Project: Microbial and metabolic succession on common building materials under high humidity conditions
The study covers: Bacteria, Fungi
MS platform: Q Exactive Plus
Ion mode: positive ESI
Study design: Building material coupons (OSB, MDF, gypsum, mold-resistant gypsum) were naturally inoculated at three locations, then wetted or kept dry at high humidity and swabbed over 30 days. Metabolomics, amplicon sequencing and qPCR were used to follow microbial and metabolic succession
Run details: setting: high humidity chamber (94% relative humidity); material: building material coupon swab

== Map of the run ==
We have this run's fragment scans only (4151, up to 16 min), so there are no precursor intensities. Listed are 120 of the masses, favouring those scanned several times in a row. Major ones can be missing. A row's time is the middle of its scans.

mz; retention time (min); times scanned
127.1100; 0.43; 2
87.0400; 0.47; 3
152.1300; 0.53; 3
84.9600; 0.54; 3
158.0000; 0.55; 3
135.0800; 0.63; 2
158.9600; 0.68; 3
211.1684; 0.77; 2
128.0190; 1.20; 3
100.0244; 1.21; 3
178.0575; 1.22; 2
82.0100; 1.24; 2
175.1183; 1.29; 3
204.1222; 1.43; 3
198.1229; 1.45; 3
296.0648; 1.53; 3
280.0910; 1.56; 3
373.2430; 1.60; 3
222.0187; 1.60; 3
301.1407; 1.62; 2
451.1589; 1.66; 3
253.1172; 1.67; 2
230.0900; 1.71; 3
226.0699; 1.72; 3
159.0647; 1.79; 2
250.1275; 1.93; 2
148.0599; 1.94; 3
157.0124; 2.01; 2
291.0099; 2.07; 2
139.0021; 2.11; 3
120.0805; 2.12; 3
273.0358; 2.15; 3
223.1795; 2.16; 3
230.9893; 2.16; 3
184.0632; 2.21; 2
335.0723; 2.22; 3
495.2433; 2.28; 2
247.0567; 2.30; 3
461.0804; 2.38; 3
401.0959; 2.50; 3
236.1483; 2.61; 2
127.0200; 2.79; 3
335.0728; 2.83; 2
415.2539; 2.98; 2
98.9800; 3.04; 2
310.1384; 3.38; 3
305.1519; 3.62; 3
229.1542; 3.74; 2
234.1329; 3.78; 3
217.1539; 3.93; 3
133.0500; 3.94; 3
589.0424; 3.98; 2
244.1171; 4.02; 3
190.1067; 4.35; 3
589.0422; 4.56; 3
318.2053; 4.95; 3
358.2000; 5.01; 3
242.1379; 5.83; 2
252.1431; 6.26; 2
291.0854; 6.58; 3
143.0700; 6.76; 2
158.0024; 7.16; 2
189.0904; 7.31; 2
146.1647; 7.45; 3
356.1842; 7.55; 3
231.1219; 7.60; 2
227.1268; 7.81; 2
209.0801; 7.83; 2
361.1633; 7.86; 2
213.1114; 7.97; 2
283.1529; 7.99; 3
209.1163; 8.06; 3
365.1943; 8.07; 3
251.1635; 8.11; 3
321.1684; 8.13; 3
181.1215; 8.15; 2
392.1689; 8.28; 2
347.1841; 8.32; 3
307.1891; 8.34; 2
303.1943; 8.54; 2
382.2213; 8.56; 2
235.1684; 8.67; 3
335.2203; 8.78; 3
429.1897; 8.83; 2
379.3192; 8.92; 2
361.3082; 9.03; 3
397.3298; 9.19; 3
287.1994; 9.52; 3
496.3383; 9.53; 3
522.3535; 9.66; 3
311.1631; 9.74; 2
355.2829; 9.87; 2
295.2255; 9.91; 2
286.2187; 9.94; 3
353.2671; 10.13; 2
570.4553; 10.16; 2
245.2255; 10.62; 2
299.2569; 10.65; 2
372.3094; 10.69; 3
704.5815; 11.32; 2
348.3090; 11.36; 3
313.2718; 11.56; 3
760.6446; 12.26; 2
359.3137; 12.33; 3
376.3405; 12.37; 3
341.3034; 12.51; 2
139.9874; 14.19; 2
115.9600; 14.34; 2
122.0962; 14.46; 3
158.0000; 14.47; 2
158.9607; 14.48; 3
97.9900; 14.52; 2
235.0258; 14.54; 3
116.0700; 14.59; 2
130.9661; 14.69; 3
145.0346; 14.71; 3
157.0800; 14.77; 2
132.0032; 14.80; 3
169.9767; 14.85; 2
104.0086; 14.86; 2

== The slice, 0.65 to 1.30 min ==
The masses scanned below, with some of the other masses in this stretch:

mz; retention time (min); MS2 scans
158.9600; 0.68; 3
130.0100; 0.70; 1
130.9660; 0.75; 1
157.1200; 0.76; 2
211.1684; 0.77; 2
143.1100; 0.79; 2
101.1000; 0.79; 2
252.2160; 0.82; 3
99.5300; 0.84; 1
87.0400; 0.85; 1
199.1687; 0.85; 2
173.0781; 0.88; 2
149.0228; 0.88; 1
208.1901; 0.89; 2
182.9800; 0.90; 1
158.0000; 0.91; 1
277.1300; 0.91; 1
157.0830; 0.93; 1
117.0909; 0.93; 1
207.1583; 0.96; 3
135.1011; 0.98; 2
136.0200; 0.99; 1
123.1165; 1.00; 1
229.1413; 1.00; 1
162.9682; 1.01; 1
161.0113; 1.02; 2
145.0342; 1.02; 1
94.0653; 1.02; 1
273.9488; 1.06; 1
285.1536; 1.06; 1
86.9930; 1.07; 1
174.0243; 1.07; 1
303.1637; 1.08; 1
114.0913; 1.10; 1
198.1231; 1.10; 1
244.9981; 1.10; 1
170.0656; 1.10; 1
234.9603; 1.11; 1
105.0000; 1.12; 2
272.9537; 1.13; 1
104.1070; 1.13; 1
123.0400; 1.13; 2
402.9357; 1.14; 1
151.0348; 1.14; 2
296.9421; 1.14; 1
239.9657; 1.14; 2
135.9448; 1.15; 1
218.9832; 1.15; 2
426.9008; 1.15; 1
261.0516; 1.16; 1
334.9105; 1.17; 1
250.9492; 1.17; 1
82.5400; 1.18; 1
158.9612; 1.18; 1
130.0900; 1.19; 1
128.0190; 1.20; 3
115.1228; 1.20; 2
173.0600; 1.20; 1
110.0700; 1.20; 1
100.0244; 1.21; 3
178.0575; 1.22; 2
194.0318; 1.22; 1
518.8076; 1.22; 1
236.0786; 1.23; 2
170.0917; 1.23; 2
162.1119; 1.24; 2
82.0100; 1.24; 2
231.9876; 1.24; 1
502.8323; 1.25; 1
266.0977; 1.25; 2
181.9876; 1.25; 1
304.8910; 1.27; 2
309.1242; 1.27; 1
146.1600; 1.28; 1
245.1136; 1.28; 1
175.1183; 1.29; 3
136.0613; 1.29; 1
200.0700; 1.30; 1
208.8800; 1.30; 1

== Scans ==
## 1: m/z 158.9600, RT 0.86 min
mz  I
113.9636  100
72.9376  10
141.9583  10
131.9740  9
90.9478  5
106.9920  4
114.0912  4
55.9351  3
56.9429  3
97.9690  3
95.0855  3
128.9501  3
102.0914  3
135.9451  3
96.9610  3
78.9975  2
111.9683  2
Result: Likely inorganic or metal-containing ion. Confidence 0.80.

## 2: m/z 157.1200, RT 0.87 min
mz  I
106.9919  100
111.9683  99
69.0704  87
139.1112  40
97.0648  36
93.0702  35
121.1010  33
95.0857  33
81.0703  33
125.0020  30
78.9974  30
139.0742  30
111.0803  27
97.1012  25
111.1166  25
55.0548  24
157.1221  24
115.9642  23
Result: Composition C9H17O2+; not identified further. Confidence 0.92.
Assigned peaks:
157.1221 precursor
139.1112 C9H15O+ (H2O lost)
121.1010 C9H13+ (2 H2O lost)
111.1166 C8H15+ (CH2O2 lost)
111.0803 C7H11O+ (C2H6O lost)
97.1012 C7H13+ (C2H4O2 lost)
97.0648 C6H9O+ (C3H8O lost)
95.0857 C7H11+ (C2H6O2 lost)
93.0702 C7H9+
81.0703 C6H9+ (C3H8O2 lost)
69.0704 C5H9+ (C4H8O2 lost)
55.0548 C4H7+

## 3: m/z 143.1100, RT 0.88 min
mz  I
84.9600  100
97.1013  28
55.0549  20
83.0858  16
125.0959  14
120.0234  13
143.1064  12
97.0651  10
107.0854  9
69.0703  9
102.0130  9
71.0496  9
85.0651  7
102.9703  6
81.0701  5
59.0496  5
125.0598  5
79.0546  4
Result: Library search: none. No confident formula.

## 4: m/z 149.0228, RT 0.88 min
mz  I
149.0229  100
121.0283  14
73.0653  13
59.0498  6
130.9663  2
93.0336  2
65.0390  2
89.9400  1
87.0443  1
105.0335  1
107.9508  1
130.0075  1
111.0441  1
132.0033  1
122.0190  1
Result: Composition C8H5O3+; not identified further. A better scan would help confirm this.

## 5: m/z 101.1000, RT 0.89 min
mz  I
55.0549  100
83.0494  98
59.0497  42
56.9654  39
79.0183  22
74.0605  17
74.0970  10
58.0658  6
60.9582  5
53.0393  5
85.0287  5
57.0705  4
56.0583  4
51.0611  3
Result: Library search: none. No confident formula.

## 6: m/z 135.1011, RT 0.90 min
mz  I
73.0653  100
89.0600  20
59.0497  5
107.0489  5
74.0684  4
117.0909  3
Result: Likely 2-(2-Ethoxyethoxy)ethanol, CCOCCOCCO (C6H14O3, [M+H]+). Confidence 0.80.
Assigned peaks:
89.0600 C4H9O2+ (C2H6O lost)
73.0653 C4H9O+ (piece *CCOCC)
59.0497 C3H7O+ (C3H8O2 lost)
Chance of each structure for C6H14O3 [M+H]+:
80% 2-(2-Ethoxyethoxy)ethanol, CCOCCOCCO
20% other

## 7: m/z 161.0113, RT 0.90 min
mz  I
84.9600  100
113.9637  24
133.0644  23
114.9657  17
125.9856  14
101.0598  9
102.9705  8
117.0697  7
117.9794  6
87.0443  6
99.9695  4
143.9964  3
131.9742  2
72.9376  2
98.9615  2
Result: Likely inorganic or metal-containing ion. Confidence 0.80.

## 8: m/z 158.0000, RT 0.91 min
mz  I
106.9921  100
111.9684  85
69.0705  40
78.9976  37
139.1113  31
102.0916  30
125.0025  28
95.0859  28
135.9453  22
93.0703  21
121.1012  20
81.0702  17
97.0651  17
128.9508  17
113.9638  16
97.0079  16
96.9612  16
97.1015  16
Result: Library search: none. No confident formula.

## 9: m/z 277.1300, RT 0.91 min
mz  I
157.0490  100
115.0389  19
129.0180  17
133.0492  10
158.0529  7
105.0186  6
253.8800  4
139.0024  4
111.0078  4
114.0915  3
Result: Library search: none. No confident formula. Low-mass fragments fit 115.0389 C5H7O3+, 105.0186 C3H5O4+.

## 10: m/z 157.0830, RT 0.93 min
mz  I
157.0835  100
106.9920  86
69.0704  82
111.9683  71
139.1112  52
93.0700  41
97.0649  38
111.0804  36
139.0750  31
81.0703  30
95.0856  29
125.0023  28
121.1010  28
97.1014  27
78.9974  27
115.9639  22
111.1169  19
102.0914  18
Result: Best ion formula, uncertain: C6H14NaO3+. A better scan would help confirm this. Much of the strong signal is not assigned to this ion.

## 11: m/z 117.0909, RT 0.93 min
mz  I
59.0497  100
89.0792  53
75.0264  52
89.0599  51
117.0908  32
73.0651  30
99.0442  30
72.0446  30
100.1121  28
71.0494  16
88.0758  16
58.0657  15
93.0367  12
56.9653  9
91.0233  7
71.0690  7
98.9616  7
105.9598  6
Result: Composition C6H13O2+; not identified further. Much of the strong signal is not assigned to this ion.

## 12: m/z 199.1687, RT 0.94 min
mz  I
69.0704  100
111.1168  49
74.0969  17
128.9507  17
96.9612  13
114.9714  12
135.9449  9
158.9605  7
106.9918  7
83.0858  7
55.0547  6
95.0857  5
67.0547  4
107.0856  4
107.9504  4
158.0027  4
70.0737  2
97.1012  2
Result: Likely formula C12H22O2 ([M+H]+, ion C12H23O2+). Confidence 0.89.
Assigned peaks:
111.1168 C8H15+ (C4H8O2 lost)
95.0857 C7H11+
83.0858 C6H11+
69.0704 C5H9+
67.0547 C5H7+
55.0547 C4H7+

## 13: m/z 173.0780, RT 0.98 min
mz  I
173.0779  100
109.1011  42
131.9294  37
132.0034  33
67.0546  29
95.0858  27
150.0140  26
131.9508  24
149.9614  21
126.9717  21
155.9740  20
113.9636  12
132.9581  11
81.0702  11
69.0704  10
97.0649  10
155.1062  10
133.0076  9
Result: Best ion formula, uncertain: C6H14NaO4+. The call may need more than this one scan. Much of the strong signal is not assigned to this ion.

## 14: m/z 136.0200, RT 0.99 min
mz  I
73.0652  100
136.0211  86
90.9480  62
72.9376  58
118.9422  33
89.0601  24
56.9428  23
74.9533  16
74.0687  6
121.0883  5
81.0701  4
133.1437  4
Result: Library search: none. No confident formula.

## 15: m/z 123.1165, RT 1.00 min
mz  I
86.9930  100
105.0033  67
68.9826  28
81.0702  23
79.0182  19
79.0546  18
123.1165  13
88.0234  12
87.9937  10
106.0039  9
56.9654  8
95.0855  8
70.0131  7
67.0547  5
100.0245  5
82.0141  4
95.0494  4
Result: Best ion formula, uncertain: C9H15+. May be an in-source fragment. Much of the strong signal is not assigned to this ion.

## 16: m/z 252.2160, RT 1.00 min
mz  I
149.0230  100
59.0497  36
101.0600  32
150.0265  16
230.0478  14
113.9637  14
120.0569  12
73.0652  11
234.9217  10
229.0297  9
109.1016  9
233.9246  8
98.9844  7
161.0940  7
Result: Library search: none. No confident formula.

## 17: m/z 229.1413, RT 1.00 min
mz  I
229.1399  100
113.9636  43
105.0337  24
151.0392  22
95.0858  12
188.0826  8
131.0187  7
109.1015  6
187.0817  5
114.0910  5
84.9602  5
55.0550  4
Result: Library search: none. No confident formula.

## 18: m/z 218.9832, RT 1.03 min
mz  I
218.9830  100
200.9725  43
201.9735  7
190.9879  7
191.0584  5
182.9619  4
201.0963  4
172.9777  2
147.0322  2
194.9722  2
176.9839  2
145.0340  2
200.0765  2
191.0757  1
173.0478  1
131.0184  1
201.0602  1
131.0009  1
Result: Likely inorganic or metal-containing ion. Confidence 0.80.

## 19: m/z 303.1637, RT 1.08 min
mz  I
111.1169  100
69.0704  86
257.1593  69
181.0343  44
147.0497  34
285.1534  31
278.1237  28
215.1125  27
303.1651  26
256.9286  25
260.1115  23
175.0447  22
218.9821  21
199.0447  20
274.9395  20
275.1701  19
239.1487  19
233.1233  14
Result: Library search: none. No confident formula. Precursor loses H2O to 285.1534, CO to 275.1701, CH2O2 to 257.1593, CH2O2 + H2O to 239.1487. Low-mass fragments fit 111.1169 C8H15+, 69.0704 C5H9+.

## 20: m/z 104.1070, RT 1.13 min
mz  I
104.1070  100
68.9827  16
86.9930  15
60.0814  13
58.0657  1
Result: Composition C5H14NO+; not identified further.

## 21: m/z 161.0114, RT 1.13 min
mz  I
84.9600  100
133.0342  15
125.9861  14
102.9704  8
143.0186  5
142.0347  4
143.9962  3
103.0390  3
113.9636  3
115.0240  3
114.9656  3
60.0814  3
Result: Likely inorganic or metal-containing ion. A better scan would help confirm this. Confidence 0.78.

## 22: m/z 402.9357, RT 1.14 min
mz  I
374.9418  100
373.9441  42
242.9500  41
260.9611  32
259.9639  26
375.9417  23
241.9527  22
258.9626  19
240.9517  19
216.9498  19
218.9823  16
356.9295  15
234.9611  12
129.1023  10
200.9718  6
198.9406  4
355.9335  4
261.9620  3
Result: Likely inorganic or metal-containing ion. Confidence 0.80.

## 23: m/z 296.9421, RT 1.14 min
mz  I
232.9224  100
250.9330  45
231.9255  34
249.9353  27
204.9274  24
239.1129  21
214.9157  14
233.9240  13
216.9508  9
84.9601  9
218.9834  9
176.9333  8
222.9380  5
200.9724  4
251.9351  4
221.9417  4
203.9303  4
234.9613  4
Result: Likely inorganic or metal-containing ion. Confidence 0.65.

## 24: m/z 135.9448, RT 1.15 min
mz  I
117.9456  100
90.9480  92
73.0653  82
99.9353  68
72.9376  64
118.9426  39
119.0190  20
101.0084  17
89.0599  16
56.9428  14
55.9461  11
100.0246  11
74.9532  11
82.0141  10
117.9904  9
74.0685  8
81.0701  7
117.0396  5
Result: Reads as iron adduct ion (FeCH4O4+). Confidence 0.97.

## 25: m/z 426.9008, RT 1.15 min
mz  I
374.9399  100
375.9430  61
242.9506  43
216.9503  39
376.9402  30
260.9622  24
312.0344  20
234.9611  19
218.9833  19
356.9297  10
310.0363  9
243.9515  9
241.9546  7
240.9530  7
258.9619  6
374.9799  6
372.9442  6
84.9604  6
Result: Likely inorganic or metal-containing ion. Confidence 0.80.

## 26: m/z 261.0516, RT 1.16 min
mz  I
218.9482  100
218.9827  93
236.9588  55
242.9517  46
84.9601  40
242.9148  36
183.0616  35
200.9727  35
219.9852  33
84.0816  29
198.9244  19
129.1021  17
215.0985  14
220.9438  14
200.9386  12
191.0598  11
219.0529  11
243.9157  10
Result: Likely inorganic or metal-containing ion. Confidence 0.80.

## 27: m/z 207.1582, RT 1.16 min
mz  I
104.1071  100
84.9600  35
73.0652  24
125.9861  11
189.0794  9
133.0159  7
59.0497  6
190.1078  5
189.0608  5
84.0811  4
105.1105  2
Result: Composition C10H23O4+; not identified further. A better scan would help confirm this. Much of the strong signal is not assigned to this ion.

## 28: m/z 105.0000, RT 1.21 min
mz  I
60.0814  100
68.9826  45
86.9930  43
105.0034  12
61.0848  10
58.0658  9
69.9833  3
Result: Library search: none. No confident formula.

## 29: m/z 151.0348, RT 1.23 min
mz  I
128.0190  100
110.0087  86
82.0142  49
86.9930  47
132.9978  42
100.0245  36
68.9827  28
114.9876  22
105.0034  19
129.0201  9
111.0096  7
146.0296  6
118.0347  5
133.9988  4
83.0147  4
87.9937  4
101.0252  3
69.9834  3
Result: Reads as magnesium adduct ion (MgC5H7N2O2+). A better scan would help confirm this. Confidence 0.73.

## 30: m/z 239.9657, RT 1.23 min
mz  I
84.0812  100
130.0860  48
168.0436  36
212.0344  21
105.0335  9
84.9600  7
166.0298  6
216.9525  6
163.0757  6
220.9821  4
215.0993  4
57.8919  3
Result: Likely inorganic or metal-containing ion. A better scan would help confirm this. Confidence 0.78.

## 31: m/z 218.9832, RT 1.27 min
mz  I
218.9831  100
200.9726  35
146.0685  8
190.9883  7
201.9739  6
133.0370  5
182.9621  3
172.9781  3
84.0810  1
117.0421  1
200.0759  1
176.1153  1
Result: Likely inorganic or metal-containing ion. Confidence 0.80.

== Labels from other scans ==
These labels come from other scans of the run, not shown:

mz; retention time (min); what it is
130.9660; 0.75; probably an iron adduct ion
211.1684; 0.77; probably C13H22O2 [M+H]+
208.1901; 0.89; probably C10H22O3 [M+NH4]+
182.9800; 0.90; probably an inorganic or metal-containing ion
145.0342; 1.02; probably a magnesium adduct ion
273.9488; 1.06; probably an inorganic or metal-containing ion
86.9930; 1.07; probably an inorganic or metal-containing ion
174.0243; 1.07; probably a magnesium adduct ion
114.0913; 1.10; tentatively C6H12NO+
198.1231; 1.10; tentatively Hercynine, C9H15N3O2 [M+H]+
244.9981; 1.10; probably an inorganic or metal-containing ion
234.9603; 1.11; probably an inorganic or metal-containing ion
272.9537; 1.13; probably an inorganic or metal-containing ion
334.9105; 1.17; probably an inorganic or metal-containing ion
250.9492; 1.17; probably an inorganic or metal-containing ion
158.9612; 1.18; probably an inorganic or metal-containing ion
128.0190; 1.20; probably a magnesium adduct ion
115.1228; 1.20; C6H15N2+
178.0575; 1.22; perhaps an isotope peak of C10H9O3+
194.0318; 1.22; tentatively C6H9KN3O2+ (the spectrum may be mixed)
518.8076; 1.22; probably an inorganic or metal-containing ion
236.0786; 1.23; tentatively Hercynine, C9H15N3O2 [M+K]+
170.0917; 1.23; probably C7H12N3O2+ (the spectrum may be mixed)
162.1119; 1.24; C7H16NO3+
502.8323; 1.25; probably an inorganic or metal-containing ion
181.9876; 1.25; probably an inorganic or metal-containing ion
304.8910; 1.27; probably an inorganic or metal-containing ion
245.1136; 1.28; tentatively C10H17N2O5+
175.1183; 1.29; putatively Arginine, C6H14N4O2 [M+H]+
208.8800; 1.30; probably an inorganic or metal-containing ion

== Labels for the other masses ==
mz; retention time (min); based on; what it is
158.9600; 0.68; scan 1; probably an inorganic or metal-containing ion
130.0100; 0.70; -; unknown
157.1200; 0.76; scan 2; C9H17O2+
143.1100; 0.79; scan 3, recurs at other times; unknown (perhaps background, or a peak's tail)
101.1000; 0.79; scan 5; unknown
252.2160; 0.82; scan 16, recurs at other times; unknown (perhaps background, or a peak's tail)
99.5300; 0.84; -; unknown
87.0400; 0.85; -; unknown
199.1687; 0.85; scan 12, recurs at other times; probably C12H22O2 [M+H]+ (perhaps background, or a peak's tail)
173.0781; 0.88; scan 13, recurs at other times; tentatively C6H14NaO4+ (the spectrum may be mixed) (perhaps background, or a peak's tail)
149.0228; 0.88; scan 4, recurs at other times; probably C8H5O3+ (perhaps background, or a peak's tail)
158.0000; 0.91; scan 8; unknown
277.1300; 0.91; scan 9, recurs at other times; unknown (perhaps background, or a peak's tail)
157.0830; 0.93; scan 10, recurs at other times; tentatively C6H14NaO3+ (the spectrum may be mixed) (perhaps background, or a peak's tail)
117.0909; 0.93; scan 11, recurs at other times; probably C6H13O2+ (the spectrum may be mixed) (perhaps background, or a peak's tail)
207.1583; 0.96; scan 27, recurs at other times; probably C10H23O4+ (the spectrum may be mixed) (perhaps background, or a peak's tail)
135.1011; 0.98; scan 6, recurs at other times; likely 2-(2-Ethoxyethoxy)ethanol, C6H14O3 [M+H]+, usually a lab contaminant (perhaps background, or a peak's tail)
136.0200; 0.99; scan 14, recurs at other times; unknown (perhaps background, or a peak's tail)
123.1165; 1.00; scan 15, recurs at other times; tentatively C9H15+ (the spectrum may be mixed) (perhaps background, or a peak's tail)
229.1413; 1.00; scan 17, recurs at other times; unknown (perhaps background, or a peak's tail)
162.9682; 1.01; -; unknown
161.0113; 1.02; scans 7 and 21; probably an inorganic or metal-containing ion
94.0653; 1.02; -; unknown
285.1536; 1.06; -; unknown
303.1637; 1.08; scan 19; unknown
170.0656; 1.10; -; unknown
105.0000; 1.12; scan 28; unknown
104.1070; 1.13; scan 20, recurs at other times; probably C5H14NO+ (perhaps background, or a peak's tail)
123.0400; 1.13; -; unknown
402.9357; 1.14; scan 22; probably an inorganic or metal-containing ion
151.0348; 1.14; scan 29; probably a magnesium adduct ion
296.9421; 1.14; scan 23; probably an inorganic or metal-containing ion
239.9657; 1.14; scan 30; probably an inorganic or metal-containing ion
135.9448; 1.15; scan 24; probably an iron adduct ion
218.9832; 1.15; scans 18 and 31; probably an inorganic or metal-containing ion
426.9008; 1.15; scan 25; probably an inorganic or metal-containing ion
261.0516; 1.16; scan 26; probably an inorganic or metal-containing ion
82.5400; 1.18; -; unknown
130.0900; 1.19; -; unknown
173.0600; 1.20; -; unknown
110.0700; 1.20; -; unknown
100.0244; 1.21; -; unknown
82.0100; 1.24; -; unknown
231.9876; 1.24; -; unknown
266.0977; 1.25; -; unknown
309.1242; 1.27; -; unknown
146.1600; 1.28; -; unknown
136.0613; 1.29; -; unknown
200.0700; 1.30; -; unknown